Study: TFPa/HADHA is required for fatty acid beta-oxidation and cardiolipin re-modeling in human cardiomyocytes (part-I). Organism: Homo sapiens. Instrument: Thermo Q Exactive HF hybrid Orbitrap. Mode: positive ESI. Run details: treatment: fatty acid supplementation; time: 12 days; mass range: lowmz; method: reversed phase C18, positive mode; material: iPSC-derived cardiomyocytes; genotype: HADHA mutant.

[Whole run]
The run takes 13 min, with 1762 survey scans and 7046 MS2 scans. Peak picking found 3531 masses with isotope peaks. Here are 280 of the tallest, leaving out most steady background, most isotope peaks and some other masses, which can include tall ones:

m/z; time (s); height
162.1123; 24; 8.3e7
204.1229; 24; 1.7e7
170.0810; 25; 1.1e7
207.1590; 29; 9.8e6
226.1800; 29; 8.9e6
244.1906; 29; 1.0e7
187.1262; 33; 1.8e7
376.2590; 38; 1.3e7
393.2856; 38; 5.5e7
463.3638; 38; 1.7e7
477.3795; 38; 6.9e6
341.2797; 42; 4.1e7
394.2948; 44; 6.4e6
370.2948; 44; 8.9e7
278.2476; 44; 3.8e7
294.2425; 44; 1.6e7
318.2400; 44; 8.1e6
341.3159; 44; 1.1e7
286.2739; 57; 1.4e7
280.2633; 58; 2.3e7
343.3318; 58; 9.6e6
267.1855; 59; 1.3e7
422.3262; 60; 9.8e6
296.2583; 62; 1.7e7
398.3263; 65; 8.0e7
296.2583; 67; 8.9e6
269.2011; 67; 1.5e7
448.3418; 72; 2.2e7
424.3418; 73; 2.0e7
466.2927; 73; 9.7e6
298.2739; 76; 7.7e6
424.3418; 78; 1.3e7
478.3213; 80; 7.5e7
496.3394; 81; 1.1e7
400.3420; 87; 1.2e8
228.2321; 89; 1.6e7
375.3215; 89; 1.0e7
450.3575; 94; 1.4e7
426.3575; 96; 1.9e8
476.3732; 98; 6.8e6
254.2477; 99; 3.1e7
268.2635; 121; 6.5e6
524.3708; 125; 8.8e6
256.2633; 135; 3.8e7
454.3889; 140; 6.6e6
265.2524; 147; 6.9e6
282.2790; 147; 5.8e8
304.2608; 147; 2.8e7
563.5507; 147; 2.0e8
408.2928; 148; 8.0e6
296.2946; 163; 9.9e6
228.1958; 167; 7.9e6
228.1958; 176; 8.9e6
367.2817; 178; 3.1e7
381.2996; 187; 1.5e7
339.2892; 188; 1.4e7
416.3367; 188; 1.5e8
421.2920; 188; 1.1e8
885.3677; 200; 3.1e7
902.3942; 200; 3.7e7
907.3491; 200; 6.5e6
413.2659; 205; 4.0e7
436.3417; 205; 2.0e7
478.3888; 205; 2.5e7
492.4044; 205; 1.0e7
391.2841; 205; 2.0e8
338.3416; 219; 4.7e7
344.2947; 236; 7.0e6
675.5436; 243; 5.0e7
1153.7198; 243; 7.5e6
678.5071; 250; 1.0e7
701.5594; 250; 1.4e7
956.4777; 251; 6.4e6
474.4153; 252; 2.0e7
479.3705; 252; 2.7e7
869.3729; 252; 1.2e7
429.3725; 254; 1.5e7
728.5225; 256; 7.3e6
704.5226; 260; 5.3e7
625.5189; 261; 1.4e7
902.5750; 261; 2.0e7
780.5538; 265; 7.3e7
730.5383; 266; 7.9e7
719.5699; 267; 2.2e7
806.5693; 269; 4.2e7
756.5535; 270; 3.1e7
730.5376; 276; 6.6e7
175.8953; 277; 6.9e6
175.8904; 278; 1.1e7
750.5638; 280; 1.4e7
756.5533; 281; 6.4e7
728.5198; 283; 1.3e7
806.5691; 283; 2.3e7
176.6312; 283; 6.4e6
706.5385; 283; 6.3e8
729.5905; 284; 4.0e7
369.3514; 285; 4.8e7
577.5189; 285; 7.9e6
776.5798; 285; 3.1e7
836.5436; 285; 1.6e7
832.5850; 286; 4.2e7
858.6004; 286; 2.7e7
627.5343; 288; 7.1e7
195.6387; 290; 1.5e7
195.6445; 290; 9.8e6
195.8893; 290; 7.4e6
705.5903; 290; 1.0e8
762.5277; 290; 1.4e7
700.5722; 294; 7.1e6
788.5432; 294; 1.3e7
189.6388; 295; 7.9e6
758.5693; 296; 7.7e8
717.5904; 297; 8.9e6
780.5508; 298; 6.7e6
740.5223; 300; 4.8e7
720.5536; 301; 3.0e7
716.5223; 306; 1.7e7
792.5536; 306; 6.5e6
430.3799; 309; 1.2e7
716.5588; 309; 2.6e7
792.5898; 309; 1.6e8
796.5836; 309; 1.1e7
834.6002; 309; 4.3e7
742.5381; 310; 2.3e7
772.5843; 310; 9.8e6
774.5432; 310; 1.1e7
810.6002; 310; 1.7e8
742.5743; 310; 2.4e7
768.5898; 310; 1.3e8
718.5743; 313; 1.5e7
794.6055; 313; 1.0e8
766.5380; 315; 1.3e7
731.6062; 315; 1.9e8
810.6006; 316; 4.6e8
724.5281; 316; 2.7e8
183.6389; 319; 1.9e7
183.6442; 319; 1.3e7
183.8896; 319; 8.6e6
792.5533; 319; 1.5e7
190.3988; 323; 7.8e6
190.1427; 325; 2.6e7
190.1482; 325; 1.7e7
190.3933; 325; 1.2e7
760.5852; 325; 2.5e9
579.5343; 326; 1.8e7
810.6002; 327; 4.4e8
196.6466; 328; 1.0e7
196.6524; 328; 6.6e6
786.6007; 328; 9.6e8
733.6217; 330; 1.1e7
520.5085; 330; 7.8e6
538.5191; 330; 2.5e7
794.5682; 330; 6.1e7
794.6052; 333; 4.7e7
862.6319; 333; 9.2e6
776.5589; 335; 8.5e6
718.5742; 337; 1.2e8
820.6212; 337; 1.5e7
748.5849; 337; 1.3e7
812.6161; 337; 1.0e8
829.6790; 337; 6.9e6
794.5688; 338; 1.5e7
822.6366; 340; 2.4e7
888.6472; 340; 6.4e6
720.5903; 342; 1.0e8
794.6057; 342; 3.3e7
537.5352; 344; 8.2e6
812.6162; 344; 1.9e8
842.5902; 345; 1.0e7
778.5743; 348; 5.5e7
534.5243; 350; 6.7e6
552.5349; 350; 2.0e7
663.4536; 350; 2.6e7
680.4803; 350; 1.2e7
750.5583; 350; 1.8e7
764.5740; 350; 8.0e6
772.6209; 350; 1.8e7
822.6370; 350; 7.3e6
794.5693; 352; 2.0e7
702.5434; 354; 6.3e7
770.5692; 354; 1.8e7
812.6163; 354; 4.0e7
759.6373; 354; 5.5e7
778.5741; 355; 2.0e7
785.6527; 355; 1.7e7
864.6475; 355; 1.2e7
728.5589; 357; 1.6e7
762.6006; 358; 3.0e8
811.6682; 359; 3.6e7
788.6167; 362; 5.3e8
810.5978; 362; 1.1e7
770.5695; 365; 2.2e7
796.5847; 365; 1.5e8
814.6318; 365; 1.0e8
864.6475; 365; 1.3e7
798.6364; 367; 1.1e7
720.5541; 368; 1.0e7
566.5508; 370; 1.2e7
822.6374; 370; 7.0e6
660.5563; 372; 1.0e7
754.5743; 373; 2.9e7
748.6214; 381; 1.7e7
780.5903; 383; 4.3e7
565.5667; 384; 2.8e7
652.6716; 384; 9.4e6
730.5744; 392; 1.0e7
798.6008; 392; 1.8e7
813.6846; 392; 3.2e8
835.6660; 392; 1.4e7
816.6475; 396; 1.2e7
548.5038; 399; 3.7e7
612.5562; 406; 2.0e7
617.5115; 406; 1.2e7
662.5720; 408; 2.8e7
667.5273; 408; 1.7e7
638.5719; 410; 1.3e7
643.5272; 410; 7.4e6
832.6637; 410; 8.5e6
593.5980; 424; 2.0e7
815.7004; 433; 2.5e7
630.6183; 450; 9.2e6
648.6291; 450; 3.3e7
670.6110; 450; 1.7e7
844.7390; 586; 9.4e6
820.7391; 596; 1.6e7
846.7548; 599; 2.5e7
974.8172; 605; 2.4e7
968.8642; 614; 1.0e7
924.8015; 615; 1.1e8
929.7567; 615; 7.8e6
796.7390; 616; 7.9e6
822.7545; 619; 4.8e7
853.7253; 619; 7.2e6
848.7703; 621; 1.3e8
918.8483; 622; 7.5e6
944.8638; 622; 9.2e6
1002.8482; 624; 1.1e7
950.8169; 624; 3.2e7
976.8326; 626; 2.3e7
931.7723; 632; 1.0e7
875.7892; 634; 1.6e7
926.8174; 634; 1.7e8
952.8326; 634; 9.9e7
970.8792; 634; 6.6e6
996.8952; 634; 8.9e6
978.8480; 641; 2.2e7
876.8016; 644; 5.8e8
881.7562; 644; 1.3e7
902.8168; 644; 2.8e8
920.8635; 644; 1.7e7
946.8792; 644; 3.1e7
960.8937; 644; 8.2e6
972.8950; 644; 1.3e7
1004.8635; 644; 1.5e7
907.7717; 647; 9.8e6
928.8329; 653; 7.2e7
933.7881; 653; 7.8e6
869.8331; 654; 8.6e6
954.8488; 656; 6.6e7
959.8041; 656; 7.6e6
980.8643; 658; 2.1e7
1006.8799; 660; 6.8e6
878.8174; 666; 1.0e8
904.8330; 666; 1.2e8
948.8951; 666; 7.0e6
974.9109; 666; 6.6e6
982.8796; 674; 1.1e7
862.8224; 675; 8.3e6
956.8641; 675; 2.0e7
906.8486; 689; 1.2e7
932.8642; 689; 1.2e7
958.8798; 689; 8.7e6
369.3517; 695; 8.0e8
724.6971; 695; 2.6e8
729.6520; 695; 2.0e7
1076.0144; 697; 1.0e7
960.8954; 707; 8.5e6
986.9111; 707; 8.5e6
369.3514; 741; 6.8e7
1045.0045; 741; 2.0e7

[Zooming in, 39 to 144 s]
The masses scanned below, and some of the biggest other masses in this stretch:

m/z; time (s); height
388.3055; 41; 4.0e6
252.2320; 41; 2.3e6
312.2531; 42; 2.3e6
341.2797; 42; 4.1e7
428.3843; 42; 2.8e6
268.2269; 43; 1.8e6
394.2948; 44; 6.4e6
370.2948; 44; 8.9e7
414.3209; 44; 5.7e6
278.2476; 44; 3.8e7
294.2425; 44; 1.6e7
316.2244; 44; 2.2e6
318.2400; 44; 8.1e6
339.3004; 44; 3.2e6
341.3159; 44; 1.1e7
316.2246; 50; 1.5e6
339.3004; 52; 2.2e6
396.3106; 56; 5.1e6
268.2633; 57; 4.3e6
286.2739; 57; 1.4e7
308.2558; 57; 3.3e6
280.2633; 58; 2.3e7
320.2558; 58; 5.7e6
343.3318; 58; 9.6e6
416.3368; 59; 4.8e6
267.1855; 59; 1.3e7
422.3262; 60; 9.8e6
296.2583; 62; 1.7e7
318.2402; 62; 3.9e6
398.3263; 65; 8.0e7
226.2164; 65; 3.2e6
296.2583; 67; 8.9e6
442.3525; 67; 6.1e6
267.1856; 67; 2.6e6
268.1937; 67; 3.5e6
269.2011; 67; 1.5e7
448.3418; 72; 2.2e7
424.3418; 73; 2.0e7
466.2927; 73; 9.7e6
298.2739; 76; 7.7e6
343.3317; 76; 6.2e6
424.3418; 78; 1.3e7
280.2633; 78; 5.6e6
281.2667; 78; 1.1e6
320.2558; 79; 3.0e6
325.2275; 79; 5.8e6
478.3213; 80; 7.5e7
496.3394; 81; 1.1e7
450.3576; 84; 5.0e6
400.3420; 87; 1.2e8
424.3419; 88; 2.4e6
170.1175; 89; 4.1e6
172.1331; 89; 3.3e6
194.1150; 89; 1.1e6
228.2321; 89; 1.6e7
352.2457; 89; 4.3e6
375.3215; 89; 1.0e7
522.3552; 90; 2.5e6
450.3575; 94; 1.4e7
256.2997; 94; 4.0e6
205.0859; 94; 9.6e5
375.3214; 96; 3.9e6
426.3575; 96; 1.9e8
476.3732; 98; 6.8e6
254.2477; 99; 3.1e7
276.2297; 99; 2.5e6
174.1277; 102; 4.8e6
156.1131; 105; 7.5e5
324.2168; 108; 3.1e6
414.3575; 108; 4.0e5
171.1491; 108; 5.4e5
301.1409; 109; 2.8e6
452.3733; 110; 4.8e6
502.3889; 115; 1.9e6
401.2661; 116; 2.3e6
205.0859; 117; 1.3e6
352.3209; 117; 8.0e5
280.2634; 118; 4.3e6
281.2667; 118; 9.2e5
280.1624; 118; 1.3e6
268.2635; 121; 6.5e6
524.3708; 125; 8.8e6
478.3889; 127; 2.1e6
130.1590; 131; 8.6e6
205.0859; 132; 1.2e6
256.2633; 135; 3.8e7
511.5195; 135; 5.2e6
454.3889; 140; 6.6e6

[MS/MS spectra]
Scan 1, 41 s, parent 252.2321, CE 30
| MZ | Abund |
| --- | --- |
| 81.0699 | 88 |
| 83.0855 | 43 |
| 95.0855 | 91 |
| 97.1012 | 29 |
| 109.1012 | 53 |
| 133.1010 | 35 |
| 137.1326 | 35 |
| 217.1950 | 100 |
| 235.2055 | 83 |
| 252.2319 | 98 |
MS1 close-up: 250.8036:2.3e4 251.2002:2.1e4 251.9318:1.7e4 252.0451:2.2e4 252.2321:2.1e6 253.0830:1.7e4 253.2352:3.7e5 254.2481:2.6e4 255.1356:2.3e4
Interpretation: Likely formula C16H29NO ([M+H]+, ion C16H30NO+).
Annotated peaks:
- 81.0699 C6H9+
- 83.0855 C6H11+
- 95.0855 C7H11+
- 97.1012 C7H13+
- 109.1012 C8H13+
- 133.1010 C10H13+
- 137.1326 C10H17+
- 217.1950 C16H25+
- 235.2055 C16H27O+
- 252.2319 precursor

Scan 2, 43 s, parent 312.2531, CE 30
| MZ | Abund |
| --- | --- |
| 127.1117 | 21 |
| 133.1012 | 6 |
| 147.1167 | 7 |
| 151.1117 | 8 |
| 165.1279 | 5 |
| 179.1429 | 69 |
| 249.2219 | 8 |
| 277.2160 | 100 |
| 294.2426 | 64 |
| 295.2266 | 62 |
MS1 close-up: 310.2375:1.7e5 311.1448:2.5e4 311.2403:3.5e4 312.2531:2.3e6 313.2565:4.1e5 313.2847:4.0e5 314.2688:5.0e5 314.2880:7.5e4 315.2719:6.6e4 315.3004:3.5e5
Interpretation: Ion formula C18H34NO3+; adduct and structure open. Likely class: Hydroxy acids and derivatives.
Annotated peaks:
- 127.1117 C8H15O+
- 133.1012 C10H13+
- 147.1167 C11H15+
- 151.1117 C10H15O+
- 165.1279 C11H17O+
- 179.1429 C12H19O+
- 249.2219 C17H29O+
- 277.2160 C18H29O2+
- 294.2426 C18H32NO2+
- 295.2266 C18H31O3+

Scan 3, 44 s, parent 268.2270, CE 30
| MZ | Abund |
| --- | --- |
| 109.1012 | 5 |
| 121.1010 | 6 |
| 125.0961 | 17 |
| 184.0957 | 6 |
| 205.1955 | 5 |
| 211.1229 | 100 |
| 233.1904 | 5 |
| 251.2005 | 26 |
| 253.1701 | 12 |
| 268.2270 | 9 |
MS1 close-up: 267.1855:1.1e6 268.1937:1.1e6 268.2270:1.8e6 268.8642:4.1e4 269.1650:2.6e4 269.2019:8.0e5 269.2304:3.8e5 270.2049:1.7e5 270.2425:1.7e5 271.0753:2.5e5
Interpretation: Ion formula probably C16H30NO2+.

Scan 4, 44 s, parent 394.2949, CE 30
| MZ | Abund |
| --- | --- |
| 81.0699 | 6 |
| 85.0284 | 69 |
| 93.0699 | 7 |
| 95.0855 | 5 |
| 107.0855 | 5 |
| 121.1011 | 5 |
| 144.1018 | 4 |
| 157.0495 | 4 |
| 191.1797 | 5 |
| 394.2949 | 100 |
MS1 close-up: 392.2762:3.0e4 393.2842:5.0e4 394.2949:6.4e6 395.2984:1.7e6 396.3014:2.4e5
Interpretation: Ion formula C23H40NO4+; adduct and structure open. Likely class: Fatty Acyls.
Annotated peaks:
- 81.0699 C6H9+
- 85.0284 C4H5O2+
- 93.0699 C7H9+
- 95.0855 C7H11+
- 107.0855 C8H11+
- 121.1011 C9H13+
- 144.1018 C7H14NO2+
- 157.0495 C7H9O4+
- 191.1797 C14H23+
- 394.2949 precursor

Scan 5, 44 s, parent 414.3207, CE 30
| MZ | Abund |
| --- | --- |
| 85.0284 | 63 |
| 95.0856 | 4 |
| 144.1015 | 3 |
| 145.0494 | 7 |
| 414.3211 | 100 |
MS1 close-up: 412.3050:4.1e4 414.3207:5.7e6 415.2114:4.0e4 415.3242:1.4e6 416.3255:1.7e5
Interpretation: [M+H]+ of CAR 16:1;O, C23H43NO5 (rule-based lipid annotation).
Annotated peaks:
- 85.0284 C4H5O2+
- 95.0856 C7H11+
- 144.1015 C7H14NO2+
- 145.0494 C6H9O4+
- 414.3211 precursor

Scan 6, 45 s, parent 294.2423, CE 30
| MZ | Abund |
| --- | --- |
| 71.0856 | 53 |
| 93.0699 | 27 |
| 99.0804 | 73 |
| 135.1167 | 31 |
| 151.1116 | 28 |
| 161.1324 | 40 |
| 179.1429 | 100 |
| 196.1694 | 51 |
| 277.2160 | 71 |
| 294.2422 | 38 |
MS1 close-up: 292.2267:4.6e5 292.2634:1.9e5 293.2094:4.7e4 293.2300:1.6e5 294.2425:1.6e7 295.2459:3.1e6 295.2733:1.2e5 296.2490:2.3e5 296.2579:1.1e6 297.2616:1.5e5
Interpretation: Ion formula C18H32NO2+; adduct and structure open.
Annotated peaks:
- 71.0856 C5H11+
- 93.0699 C7H9+
- 99.0804 C6H11O+
- 135.1167 C10H15+
- 151.1116 C10H15O+
- 161.1324 C12H17+
- 179.1429 C12H19O+
- 196.1694 C12H22NO+
- 277.2160 C18H29O2+
- 294.2422 precursor

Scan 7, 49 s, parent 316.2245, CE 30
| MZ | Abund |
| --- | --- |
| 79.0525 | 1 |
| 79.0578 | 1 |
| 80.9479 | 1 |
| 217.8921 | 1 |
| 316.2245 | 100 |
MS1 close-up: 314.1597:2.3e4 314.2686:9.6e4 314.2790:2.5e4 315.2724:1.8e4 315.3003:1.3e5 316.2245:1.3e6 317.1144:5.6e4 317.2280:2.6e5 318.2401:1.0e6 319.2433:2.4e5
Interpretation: Ion formula C18H31NNaO2+; adduct and structure open. Another ion of the same compound would help confirm this.

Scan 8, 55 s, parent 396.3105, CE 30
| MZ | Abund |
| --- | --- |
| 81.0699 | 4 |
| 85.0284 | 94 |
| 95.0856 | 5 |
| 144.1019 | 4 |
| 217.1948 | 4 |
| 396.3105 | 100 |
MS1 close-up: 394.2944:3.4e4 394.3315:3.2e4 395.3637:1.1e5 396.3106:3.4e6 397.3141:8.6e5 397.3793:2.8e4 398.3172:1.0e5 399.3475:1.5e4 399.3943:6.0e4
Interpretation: Fragments are those of a acylcarnitine. Mass fits CAR 16:2, C23H41NO4, as [M+H]+.
Annotated peaks:
- 81.0699 C6H9+
- 85.0284 C4H5O2+
- 95.0856 C7H11+
- 144.1019 C7H14NO2+
- 217.1948 C16H25+
- 396.3105 precursor

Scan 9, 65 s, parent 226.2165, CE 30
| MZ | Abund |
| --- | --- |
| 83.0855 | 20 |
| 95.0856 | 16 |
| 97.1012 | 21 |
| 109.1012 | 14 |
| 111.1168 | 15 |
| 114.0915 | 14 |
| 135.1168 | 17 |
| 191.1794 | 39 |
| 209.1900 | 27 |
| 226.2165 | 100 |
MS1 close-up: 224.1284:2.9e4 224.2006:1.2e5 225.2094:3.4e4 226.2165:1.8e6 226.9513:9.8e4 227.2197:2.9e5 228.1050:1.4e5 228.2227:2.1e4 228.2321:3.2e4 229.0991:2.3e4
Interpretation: A weak lead: FA 14:1 amide, C14H27NO, [M+H]+.
Annotated peaks:
- 83.0855 C6H11+
- 95.0856 C7H11+
- 97.1012 C7H13+
- 109.1012 C8H13+
- 111.1168 C8H15+
- 114.0915 C6H12NO+
- 191.1794 C14H23+
- 209.1900 C14H25O+
- 226.2165 precursor

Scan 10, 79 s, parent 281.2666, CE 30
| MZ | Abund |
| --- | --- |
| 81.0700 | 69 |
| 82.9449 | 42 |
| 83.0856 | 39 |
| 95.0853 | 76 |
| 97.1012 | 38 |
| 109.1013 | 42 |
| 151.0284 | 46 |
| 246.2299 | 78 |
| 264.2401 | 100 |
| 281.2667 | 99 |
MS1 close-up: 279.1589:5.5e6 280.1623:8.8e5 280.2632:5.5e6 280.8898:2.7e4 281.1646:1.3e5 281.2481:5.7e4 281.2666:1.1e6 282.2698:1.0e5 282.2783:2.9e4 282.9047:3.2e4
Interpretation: Ion formula C18H34NO+; adduct and structure open. The selected precursor is its M+1 isotope peak.

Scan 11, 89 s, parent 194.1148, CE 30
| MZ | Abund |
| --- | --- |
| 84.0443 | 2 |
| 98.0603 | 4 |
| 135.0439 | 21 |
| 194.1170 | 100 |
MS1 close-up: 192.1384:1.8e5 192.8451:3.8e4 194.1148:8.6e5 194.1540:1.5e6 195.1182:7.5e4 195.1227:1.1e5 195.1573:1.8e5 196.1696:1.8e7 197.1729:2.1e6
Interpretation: Ion formula probably C9H17NNaO2+. Another ion of the same compound would help confirm this. The spectrum may be mixed.

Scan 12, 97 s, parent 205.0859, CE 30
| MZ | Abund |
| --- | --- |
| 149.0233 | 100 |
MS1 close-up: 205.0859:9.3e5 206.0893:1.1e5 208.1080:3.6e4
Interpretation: Ion formula C12H13O3+; adduct and structure open.
Annotated peaks:
- 149.0233 C8H5O3+

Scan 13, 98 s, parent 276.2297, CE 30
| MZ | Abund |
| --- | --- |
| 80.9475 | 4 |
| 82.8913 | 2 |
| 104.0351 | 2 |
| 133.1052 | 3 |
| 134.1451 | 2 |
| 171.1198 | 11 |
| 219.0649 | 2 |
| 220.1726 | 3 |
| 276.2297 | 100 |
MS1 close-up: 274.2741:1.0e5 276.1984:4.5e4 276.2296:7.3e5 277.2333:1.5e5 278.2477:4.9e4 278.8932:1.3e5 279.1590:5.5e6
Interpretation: Ion formula C16H31NNaO+; adduct and structure open. Another ion of the same compound would help confirm this.

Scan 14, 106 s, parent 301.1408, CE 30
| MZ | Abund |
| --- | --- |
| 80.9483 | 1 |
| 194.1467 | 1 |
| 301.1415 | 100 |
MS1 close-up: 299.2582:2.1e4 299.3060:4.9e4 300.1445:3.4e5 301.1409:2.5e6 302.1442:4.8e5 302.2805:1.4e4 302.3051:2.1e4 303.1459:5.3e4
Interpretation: Ion formula C16H22NaO4+; adduct and structure open. Another ion of the same compound would help confirm this.

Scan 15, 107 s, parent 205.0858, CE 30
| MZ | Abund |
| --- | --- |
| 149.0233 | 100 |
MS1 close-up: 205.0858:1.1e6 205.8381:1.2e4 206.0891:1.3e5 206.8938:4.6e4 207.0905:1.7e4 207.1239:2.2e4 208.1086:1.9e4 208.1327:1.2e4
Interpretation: Ion formula C12H13O3+; adduct and structure open.
Annotated peaks:
- 149.0233 C8H5O3+

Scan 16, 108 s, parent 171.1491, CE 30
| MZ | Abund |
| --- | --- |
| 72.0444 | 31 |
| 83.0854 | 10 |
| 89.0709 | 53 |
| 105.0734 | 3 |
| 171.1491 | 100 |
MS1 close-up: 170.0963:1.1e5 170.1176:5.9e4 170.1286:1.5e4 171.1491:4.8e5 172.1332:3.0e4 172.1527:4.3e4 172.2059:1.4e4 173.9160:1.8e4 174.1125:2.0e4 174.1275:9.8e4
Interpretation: Likely formula C9H18N2O ([M+H]+, ion C9H19N2O+).
Annotated peaks:
- 72.0444 C3H6NO+
- 83.0854 C6H11+
- 89.0709 C3H9N2O+
- 171.1491 precursor
Structure candidates for C9H18N2O [M+H]+, most likely first:
- 3-Cyclohexyl-1,1-dimethylurea, CN(C)C(=O)NC1CCCCC1 0.23
- something else 0.77

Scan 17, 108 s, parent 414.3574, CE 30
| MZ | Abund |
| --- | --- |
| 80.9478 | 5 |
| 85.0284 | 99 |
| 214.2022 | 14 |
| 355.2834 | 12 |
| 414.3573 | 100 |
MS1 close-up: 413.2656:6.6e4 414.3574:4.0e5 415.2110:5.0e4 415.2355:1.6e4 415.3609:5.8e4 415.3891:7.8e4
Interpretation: Ion formula C24H48NO4+; adduct and structure open. Likely class: Fatty Acyls. A better scan would help confirm this.
Annotated peaks:
- 85.0284 C4H5O2+
- 355.2834 C21H39O4+
- 414.3573 precursor

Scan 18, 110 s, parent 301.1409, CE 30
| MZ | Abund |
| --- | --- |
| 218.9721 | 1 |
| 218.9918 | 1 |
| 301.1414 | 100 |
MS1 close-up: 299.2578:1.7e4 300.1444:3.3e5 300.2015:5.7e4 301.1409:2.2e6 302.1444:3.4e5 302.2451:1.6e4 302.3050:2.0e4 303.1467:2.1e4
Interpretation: Ion formula C16H22NaO4+; adduct and structure open. Another ion of the same compound would help confirm this.

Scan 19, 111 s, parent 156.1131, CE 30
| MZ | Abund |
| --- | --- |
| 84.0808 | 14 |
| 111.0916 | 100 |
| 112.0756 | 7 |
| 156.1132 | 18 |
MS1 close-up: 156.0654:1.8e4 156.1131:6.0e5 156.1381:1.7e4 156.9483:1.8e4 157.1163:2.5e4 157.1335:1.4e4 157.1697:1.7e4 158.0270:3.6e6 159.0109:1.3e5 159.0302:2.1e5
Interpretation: Likely formula C7H13N3O ([M+H]+, ion C7H14N3O+). Likely class: Carboxylic acids and derivatives.
Annotated peaks:
- 84.0808 C5H10N+
- 111.0916 C6H11N2+
- 112.0756 C6H10NO+
- 156.1132 precursor

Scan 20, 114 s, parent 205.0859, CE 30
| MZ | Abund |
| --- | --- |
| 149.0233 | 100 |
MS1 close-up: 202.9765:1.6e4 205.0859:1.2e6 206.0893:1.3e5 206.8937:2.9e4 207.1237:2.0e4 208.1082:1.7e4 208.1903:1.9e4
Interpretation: Ion formula C12H13O3+; adduct and structure open.
Annotated peaks:
- 149.0233 C8H5O3+

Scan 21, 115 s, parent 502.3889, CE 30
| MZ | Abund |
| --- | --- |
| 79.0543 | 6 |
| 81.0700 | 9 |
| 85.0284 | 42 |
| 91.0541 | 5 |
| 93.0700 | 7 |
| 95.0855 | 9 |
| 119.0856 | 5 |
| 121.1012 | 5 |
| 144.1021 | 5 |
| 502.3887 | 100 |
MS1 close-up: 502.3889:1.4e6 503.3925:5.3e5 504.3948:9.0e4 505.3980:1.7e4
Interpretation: Level 3: related to CAR 20:4, with +C4H6 (+54.0470 Da). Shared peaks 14, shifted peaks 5. Likely C31H51NO4, observed as [M+H]+. The link is tentative.
Annotated peaks:
- 79.0543 C6H7+
- 81.0700 C6H9+
- 85.0284 C4H5O2+
- 91.0541 C7H7+
- 93.0700 C7H9+
- 95.0855 C7H11+
- 119.0856 C9H11+
- 121.1012 C9H13+
- 144.1021 C7H14NO2+
- 502.3887 precursor

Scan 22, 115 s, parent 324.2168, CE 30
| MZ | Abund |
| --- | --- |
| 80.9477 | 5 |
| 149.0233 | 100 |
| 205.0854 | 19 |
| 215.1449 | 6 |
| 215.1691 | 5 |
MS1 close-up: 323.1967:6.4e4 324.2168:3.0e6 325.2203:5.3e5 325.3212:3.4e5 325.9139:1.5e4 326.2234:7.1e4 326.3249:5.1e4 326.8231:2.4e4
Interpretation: Likely formula C18H26O4 ([M+NH4]+, ion C18H30NO4+). Likely class: Benzene and substituted derivatives. A better scan would help confirm this.
Annotated peaks:
- 149.0233 C8H5O3+

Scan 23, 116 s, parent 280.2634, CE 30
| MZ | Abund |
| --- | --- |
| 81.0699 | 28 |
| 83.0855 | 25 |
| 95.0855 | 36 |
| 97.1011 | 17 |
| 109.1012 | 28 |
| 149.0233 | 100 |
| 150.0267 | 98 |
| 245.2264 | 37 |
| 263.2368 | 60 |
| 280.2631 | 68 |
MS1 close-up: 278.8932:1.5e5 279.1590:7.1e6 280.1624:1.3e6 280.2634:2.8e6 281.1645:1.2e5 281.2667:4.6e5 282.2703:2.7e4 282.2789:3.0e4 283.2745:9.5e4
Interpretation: Ion formula C18H34NO+; adduct and structure open. Likely class: Fatty Acyls.
Annotated peaks:
- 81.0699 C6H9+
- 83.0855 C6H11+
- 95.0855 C7H11+
- 97.1011 C7H13+
- 109.1012 C8H13+
- 245.2264 C18H29+
- 263.2368 C18H31O+
- 280.2631 precursor

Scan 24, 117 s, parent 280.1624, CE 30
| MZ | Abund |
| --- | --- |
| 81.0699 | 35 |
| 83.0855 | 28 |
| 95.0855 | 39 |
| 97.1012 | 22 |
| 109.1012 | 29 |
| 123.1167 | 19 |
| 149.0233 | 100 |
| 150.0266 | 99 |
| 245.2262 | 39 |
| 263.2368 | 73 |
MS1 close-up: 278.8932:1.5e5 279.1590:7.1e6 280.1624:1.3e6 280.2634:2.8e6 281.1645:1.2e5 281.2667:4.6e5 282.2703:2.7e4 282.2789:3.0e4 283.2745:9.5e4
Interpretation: Likely formula C16H22O4 ([M+H]+, ion C16H23O4+). Likely class: Benzene and substituted derivatives. The selected precursor is its M+1 isotope peak. The spectrum may be mixed.

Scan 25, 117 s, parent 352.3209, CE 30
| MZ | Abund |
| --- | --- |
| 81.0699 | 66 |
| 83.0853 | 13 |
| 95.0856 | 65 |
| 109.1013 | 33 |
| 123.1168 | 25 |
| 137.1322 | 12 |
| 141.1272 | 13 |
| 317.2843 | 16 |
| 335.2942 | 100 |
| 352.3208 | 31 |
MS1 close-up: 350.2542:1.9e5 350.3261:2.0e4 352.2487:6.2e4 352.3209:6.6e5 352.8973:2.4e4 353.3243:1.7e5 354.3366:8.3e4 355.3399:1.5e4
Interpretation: A weak lead: FA 22:3, C22H38O2, [M+NH4]+.
Annotated peaks:
- 81.0699 C6H9+
- 83.0853 C6H11+
- 95.0856 C7H11+
- 109.1013 C8H13+
- 123.1168 C9H15+
- 137.1322 C10H17+
- 141.1272 C9H17O+
- 317.2843 C22H37O+
- 335.2942 C22H39O2+
- 352.3208 precursor

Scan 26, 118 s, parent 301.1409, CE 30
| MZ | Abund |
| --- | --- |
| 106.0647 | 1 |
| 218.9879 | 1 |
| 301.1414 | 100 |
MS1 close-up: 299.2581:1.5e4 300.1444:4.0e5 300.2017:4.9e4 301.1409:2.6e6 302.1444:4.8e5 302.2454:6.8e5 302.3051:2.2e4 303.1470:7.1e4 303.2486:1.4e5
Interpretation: Ion formula C16H22NaO4+; adduct and structure open. A better scan would help confirm this.

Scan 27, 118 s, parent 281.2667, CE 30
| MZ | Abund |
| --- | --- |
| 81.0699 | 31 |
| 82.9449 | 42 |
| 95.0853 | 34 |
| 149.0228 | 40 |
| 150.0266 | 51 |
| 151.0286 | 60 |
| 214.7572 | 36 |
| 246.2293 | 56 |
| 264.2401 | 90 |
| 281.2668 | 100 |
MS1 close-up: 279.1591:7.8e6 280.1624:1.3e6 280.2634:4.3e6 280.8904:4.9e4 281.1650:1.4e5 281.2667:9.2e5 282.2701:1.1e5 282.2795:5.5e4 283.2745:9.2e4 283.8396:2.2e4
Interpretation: Ion formula C18H34NO+; adduct and structure open. The selected precursor is its M+1 isotope peak.

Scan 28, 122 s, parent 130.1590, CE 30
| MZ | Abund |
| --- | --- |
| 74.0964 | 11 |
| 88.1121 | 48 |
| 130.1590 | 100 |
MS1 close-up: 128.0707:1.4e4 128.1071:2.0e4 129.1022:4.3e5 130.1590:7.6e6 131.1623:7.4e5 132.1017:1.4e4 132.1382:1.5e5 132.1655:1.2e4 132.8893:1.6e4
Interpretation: Ion formula C8H20N+; adduct and structure open. Likely class: Organonitrogen compounds.
Annotated peaks:
- 74.0964 C4H12N+
- 88.1121 C5H14N+
- 130.1590 precursor

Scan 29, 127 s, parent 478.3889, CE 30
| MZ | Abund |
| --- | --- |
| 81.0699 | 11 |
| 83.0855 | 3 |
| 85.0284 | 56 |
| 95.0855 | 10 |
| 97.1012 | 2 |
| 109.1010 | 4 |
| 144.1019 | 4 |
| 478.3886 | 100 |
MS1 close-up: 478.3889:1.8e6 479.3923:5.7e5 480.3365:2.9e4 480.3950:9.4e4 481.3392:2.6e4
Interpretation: Lipid: CAR 22:3 (C29H51NO4, [M+H]+).
Annotated peaks:
- 81.0699 C6H9+
- 83.0855 C6H11+
- 85.0284 C4H5O2+
- 95.0855 C7H11+
- 97.1012 C7H13+
- 109.1010 C8H13+
- 144.1019 C7H14NO2+
- 478.3886 precursor

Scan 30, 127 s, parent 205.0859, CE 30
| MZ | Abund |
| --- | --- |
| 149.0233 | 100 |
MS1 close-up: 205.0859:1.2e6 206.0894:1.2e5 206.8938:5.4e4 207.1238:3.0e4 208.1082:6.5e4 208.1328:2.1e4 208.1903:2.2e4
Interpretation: Ion formula C12H13O3+; adduct and structure open.
Annotated peaks:
- 149.0233 C8H5O3+

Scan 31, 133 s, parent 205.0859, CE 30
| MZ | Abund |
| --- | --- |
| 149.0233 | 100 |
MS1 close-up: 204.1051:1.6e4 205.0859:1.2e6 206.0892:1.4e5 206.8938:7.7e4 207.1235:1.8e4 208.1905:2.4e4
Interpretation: Ion formula C12H13O3+; adduct and structure open.
Annotated peaks:
- 149.0233 C8H5O3+

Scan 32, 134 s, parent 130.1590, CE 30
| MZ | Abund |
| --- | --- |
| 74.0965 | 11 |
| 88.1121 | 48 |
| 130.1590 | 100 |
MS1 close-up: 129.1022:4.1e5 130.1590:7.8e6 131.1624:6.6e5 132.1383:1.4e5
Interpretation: Ion formula C8H20N+; adduct and structure open. Likely class: Organonitrogen compounds. May be an in-source fragment.
Annotated peaks:
- 74.0965 C4H12N+
- 88.1121 C5H14N+
- 130.1590 precursor

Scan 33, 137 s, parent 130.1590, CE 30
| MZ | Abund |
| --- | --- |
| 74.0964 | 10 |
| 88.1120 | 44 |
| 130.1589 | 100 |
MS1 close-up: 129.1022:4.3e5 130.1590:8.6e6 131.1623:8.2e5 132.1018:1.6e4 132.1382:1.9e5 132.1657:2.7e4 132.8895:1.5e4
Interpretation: Ion formula C8H20N+; adduct and structure open. Likely class: Organonitrogen compounds. May be an in-source fragment.
Annotated peaks:
- 74.0964 C4H12N+
- 88.1120 C5H14N+
- 130.1589 precursor

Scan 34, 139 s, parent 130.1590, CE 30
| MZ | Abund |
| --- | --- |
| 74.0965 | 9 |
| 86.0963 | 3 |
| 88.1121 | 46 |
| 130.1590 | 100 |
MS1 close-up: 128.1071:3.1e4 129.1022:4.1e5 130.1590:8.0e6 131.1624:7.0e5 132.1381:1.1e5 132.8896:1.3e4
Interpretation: Ion formula C8H20N+; adduct and structure open. Likely class: Organonitrogen compounds.
Annotated peaks:
- 74.0965 C4H12N+
- 86.0963 C5H12N+
- 88.1121 C5H14N+
- 130.1590 precursor

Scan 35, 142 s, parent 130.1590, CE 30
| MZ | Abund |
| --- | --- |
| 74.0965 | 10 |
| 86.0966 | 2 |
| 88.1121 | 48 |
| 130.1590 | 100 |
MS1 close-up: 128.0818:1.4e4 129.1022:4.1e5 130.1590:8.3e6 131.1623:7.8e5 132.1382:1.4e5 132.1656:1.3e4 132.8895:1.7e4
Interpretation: Ion formula C8H20N+; adduct and structure open. Likely class: Organonitrogen compounds.
Annotated peaks:
- 74.0965 C4H12N+
- 86.0966 C5H12N+
- 88.1121 C5H14N+
- 130.1590 precursor

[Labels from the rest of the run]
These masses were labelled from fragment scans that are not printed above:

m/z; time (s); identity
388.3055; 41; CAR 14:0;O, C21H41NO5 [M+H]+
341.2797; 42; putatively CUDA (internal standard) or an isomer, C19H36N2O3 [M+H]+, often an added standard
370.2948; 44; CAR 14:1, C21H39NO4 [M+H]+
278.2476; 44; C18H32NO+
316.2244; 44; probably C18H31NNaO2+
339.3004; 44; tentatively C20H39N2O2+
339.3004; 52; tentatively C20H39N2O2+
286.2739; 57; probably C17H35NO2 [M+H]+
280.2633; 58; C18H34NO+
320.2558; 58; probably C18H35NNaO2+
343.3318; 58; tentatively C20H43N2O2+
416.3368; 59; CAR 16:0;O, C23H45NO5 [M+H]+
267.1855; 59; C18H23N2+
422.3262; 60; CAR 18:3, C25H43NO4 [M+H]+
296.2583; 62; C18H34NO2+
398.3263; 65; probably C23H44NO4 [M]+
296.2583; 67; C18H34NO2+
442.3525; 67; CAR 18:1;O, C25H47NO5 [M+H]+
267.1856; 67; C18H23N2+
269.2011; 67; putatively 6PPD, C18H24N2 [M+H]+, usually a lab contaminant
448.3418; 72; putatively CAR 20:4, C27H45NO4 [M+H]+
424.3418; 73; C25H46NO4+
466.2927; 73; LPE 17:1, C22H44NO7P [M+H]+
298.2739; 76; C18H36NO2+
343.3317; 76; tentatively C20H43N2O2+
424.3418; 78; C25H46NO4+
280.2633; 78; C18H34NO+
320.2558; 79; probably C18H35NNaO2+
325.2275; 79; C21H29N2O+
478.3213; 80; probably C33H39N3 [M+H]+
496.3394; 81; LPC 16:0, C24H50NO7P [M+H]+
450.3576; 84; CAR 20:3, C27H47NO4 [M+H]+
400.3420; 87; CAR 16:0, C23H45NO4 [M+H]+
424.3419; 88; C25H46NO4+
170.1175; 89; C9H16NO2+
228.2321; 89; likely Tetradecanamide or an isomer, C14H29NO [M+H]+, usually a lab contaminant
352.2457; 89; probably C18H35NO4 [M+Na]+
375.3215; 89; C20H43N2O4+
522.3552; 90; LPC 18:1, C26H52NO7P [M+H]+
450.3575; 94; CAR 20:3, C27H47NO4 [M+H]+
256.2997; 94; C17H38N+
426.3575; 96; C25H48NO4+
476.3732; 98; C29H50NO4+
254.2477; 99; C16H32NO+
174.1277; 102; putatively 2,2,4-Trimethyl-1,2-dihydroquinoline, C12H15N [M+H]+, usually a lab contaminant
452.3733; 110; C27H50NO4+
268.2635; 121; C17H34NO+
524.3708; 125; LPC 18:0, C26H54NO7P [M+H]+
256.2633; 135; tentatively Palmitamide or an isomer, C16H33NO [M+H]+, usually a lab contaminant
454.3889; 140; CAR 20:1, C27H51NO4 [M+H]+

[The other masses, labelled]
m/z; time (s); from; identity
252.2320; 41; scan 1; probably C16H29NO [M+H]+
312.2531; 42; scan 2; C18H34NO3+
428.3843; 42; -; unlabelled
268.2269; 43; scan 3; tentatively C16H30NO2+
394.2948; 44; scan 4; C23H40NO4+
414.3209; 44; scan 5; CAR 16:1;O, C23H43NO5 [M+H]+
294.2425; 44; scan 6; C18H32NO2+
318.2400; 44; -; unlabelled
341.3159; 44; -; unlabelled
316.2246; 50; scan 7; probably C18H31NNaO2+
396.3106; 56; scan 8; CAR 16:2, C23H41NO4 [M+H]+
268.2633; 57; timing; probably [M+H-H2O]+ of the molecule that gives 286.2739 (C17H35NO2)
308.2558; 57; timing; probably [M+Na]+ of the molecule that gives 286.2739 (C17H35NO2)
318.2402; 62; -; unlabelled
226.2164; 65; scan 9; tentatively FA 14:1 amide, C14H27NO [M+H]+
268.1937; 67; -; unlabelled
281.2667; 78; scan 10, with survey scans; probably an isotope peak of 280.2633
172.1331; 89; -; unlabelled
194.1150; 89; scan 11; tentatively C9H17NNaO2+ (the spectrum may be mixed)
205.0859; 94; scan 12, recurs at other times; C12H13O3+ (perhaps background, or a peak's tail)
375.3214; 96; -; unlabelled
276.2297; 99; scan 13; probably C16H31NNaO+
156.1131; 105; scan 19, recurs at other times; probably C7H13N3O [M+H]+ (perhaps background, or a peak's tail)
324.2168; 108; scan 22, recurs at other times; probably C18H26O4 [M+NH4]+ (perhaps background, or a peak's tail)
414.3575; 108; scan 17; probably C24H48NO4+
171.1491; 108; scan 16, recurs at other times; probably C9H18N2O [M+H]+ (perhaps background, or a peak's tail)
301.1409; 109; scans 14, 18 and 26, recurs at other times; probably C16H22NaO4+ (perhaps background, or a peak's tail)
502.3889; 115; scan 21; probably C31H51NO4 [M+H]+
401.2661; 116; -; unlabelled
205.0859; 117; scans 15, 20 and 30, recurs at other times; C12H13O3+ (perhaps background, or a peak's tail)
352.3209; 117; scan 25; tentatively FA 22:3, C22H38O2 [M+NH4]+
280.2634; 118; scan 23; C18H34NO+
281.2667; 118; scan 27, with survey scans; probably an isotope peak of 280.2634
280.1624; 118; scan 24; perhaps an isotope peak of C16H23O4+
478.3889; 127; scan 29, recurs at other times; CAR 22:3, C29H51NO4 [M+H]+ (perhaps background, or a peak's tail)
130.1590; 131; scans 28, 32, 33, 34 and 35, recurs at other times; C8H20N+ (perhaps background, or a peak's tail)
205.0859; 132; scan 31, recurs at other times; C12H13O3+ (perhaps background, or a peak's tail)
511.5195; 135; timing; probably [2M+H]+ of the molecule that gives 256.2633 (tentatively Palmitamide or an isomer), usually a lab contaminant

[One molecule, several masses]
- At 57 s, 3 masses probably come from one molecule, C17H35NO2: 286.2739 [M+H]+, 308.2558 [M+Na]+ and 268.2633 [M+H-H2O]+.
- At 135 s, 2 masses probably come from one molecule, tentatively Palmitamide or an isomer (C16H33NO), usually a lab contaminant: 256.2633 [M+H]+ and 511.5195 [2M+H]+.